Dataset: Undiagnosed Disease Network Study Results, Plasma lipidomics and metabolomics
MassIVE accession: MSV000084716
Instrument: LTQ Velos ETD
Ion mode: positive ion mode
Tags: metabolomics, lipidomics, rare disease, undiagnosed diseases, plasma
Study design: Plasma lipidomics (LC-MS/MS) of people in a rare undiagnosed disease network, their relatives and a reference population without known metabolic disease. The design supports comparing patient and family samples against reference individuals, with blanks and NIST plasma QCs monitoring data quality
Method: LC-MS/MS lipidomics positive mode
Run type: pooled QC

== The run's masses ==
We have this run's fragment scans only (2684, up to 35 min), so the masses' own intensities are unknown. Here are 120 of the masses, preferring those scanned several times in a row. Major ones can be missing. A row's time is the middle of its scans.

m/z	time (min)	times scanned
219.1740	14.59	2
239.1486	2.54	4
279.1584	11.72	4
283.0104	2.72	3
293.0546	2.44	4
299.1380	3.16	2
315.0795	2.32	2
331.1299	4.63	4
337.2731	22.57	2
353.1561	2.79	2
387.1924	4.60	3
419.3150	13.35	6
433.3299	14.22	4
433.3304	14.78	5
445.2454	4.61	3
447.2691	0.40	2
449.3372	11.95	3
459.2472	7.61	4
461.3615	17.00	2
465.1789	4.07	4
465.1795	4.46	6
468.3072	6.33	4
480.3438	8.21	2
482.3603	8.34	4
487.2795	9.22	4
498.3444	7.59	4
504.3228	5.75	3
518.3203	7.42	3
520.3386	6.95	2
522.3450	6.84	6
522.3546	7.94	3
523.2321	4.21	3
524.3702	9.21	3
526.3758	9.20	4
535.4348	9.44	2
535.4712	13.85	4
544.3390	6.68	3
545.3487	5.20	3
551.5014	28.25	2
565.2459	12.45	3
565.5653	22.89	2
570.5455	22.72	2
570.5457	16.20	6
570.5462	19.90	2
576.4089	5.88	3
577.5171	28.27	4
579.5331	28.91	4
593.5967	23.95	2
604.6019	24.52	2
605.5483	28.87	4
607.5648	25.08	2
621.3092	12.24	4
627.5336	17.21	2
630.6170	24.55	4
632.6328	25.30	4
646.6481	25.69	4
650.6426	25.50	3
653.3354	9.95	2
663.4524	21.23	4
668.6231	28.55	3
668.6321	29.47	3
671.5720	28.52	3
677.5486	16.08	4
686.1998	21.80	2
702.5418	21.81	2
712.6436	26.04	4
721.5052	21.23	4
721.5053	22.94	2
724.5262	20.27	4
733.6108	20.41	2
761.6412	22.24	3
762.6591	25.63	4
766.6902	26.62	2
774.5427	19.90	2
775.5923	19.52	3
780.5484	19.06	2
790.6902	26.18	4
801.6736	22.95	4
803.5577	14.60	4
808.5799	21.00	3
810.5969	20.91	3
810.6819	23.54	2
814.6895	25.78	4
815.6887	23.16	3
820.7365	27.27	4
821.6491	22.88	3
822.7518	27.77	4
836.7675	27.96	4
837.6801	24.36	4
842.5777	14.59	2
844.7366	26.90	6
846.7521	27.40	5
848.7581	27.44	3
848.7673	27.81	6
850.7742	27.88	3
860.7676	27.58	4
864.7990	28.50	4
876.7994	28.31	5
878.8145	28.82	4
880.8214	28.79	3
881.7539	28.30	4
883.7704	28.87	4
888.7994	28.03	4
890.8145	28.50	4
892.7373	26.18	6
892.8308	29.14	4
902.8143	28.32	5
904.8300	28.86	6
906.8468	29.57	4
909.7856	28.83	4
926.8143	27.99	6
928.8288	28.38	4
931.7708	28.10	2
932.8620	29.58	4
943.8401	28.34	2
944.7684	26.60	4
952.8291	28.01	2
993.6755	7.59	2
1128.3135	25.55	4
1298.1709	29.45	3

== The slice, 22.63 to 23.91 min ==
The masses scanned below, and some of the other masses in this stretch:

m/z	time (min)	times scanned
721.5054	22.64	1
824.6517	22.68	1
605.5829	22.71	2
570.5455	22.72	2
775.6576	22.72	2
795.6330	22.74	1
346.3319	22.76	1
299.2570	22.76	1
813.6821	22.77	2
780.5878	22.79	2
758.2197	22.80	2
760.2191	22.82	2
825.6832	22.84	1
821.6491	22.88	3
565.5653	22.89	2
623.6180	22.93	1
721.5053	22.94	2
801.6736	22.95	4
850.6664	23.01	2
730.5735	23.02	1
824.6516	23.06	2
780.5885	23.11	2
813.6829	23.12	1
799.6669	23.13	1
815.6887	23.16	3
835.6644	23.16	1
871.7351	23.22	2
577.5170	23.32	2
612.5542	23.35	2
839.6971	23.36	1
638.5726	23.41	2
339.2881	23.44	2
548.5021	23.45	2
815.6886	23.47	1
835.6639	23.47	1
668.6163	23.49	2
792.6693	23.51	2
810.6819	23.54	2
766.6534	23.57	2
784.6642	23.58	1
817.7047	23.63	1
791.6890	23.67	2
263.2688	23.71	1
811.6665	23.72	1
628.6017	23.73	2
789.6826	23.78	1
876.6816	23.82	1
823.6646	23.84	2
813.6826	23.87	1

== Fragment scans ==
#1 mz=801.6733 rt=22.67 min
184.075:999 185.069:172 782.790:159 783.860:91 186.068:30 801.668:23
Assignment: A weak lead: SM 41:2;O2, C46H91N2O6P, [M+H]+. The selected precursor is its M+2 isotope peak.

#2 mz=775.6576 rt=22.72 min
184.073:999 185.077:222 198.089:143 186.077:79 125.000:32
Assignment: A weak lead: SM 39:1;O2, C44H89N2O6P, [M+H]+. The selected precursor is its M+2 isotope peak.

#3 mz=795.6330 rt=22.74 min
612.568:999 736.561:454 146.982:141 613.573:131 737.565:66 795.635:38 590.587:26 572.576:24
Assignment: C44H89N2NaO6P+; most likely C44H89N2O6P as [M+Na]+. No structure assigned. Likely class: Sphingolipids.
Peaks:
  146.982 = C2H5NaO4P+
  736.561 = C41H80NNaO6P+
  795.635 = C44H89N2NaO6P+ (precursor)

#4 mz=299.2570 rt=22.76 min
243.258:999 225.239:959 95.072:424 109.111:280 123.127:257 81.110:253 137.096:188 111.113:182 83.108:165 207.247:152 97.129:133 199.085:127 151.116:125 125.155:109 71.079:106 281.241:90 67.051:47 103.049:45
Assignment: Ion formula probably C18H35O3+. A better scan would help confirm this. Much of the strong signal is not assigned to this ion.

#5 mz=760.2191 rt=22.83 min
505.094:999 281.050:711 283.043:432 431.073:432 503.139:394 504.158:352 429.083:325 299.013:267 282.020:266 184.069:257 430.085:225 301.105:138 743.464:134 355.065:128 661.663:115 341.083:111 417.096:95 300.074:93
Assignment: Likely siloxane background ion. A better scan would help confirm this.

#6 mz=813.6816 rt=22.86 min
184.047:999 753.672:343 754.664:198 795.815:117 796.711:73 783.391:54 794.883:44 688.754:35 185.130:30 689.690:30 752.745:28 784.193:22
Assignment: Composition C47H94N2O6P+; not identified further. A better scan would help confirm this.

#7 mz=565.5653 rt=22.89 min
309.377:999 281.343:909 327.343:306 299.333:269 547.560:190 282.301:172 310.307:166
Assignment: Ion formula probably C36H73N2O2+. A better scan would help confirm this. Much of the strong signal is not assigned to this ion.

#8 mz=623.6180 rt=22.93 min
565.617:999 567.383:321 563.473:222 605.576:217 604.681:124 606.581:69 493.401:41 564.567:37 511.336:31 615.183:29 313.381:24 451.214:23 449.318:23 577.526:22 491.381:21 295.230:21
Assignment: Likely inorganic or metal-containing ion. A better scan would help confirm this.

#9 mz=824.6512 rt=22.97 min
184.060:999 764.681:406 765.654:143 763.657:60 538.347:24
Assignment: C48H91NO7P+; most likely C48H92NO8P as [M+H-H2O]+. No structure assigned. A better scan would help confirm this.
Peaks:
  184.060 = C8H10NO4+
  765.654 = C47H90O5P+

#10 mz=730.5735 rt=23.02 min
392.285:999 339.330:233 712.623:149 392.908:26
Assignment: Ion formula probably C41H81NO7P+.

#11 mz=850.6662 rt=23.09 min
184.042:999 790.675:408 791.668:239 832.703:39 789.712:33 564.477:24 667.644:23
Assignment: Ion formula probably C50H93NO7P+.

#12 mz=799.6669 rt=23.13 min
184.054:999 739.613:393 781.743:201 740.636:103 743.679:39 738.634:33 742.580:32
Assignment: Ion formula probably C46H92N2O6P+. A better scan would help confirm this.

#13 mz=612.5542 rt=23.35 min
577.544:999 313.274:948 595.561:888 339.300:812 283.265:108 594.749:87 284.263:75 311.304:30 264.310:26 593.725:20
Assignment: Composition C37H74NO5+; not identified further. A better scan would help confirm this.
Peaks:
  313.274 = C19H37O3+

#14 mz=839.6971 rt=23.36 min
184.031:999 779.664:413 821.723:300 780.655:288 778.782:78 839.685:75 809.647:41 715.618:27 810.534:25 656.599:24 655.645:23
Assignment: C49H96N2O6P+; most likely C49H95N2O6P as [M+H]+. No structure assigned. A better scan would help confirm this.
Peaks:
  779.664 = C48H92O5P+

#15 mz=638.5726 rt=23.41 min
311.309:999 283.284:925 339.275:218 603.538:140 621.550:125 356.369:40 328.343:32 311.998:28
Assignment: Ion formula probably C39H76NO5+. A better scan would help confirm this.

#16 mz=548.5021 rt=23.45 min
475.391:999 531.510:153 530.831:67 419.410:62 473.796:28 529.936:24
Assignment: Composition C35H66NO3+; not identified further. A better scan would help confirm this. Much of the strong signal is not assigned to this ion.

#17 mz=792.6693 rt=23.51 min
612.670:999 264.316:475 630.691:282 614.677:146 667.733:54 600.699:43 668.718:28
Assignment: Composition C48H90NO7+; not identified further. A better scan would help confirm this.

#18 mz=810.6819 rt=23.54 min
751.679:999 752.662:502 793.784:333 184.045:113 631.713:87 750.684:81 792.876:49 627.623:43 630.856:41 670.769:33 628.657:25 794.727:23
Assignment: C48H92NO8+; most likely C48H91NO8 as [M+H]+. No structure assigned. A better scan would help confirm this.
Peaks:
  184.045 = C4H10NO7+
  631.713 = C45H91+
  751.679 = C47H91O6+

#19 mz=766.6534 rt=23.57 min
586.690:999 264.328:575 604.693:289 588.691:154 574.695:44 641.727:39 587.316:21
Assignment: Composition C46H88NO7+; not identified further. A better scan would help confirm this. Much of the strong signal is not assigned to this ion.

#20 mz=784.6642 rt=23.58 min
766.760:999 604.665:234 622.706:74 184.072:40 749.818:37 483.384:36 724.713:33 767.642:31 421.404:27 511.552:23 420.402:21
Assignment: Ion formula probably C46H90NO8+. A better scan would help confirm this. Much of the strong signal is not assigned to this ion.

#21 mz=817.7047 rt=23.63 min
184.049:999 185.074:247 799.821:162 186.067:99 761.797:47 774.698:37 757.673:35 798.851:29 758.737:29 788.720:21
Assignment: A weak lead: SM 42:1;O2, C47H95N2O6P, [M+H]+. The selected precursor is its M+2 isotope peak.

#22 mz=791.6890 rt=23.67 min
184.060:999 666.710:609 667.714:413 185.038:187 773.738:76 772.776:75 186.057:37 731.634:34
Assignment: Ion formula probably C45H94N2O6P+. The selected precursor is its M+2 isotope peak.

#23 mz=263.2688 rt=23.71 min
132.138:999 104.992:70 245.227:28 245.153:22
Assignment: Ion formula probably C14H35N2O2+.
Peaks:
  132.138 = C7H18NO+

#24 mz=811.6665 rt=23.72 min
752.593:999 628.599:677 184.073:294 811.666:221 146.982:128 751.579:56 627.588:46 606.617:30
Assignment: Probably SM 40:0;O2, C45H93N2O6P, as [M+Na]+.
Peaks:
  146.982 = C2H5NaO4P+
  752.593 = C42H84NNaO6P+
  811.666 = C45H93N2NaO6P+ (precursor)

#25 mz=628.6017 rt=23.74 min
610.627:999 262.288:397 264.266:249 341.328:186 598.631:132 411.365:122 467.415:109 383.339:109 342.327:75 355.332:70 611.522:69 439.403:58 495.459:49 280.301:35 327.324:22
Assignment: Composition C42H78NO2+; not identified further. A better scan would help confirm this. Much of the strong signal is not assigned to this ion.

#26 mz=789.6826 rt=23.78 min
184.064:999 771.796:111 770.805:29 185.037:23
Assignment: Elutes with scan 24, and the two masses fit one molecule, C45H93N2O6P, as [M+Na]+ there and [M+H]+ here. A weak lead: SM 40:0;O2, C45H93N2O6P, [M+H]+. A better scan would help confirm this.

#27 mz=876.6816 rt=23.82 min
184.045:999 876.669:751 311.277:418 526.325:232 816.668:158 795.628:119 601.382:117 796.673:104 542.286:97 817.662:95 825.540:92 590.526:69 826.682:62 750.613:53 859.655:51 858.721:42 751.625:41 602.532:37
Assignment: Ion formula probably C52H95NO7P+. A better scan would help confirm this.

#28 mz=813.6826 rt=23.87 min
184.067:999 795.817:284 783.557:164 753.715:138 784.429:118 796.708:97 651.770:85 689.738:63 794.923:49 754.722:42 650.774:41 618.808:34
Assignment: Ion formula probably C47H94N2O6P+. A better scan would help confirm this. Much of the strong signal is not assigned to this ion.

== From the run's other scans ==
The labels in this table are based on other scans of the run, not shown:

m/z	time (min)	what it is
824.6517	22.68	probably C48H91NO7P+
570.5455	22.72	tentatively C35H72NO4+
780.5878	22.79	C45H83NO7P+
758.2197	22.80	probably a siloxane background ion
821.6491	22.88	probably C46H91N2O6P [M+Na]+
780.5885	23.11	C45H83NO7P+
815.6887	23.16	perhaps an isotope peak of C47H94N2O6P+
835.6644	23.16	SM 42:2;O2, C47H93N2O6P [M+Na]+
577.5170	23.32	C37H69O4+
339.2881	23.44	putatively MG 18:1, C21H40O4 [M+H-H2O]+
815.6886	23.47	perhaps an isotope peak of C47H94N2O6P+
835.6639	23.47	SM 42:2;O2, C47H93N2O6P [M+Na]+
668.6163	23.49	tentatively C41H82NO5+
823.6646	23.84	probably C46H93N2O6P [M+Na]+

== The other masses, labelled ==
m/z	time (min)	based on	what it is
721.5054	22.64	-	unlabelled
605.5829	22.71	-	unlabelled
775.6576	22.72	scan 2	perhaps an isotope peak of C44H90N2O6P+
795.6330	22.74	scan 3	probably C44H89N2O6P [M+Na]+
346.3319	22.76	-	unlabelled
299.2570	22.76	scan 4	tentatively C18H35O3+ (the spectrum may be mixed)
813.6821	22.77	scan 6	probably C47H94N2O6P+
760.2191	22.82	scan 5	probably a siloxane background ion
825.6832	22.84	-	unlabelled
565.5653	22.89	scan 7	tentatively C36H73N2O2+ (the spectrum may be mixed)
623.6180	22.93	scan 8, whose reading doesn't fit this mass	unlabelled
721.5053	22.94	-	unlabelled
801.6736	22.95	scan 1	perhaps an isotope peak of C46H92N2O6P+
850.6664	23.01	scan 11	tentatively C50H93NO7P+
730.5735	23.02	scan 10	tentatively C41H81NO7P+
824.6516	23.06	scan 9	probably C48H92NO8P [M+H-H2O]+
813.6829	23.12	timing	probably [M+H]+ of the molecule that gives 835.6644 (SM 42:2;O2)
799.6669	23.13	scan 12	tentatively C46H92N2O6P+
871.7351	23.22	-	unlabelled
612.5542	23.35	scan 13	probably C37H74NO5+
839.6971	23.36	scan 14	probably C49H95N2O6P [M+H]+
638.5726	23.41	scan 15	tentatively C39H76NO5+
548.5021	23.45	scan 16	probably C35H66NO3+ (the spectrum may be mixed)
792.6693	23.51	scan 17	probably C48H90NO7+
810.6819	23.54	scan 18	probably C48H91NO8 [M+H]+
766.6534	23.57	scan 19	probably C46H88NO7+ (the spectrum may be mixed)
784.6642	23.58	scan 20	tentatively C46H90NO8+ (the spectrum may be mixed)
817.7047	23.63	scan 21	perhaps an isotope peak of C47H96N2O6P+
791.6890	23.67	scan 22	perhaps an isotope peak of C45H94N2O6P+
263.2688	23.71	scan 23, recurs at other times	tentatively C14H35N2O2+ (perhaps background, or a peak's tail)
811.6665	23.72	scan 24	likely SM 40:0;O2, C45H93N2O6P [M+Na]+
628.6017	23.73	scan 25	probably C42H78NO2+ (the spectrum may be mixed)
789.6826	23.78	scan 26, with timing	probably [M+H]+ of the molecule that gives 811.6665 (likely SM 40:0;O2)
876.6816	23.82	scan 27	tentatively C52H95NO7P+
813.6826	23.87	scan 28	tentatively C47H94N2O6P+ (the spectrum may be mixed)

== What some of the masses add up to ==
- At 23.16 min, 2 masses probably come from one molecule, SM 42:2;O2 (C47H93N2O6P): 835.6644 [M+Na]+ and 813.6829 [M+H]+.
- At 23.72 min, 2 masses probably come from one molecule, likely SM 40:0;O2 (C45H93N2O6P): 811.6665 [M+Na]+ and 789.6826 [M+H]+.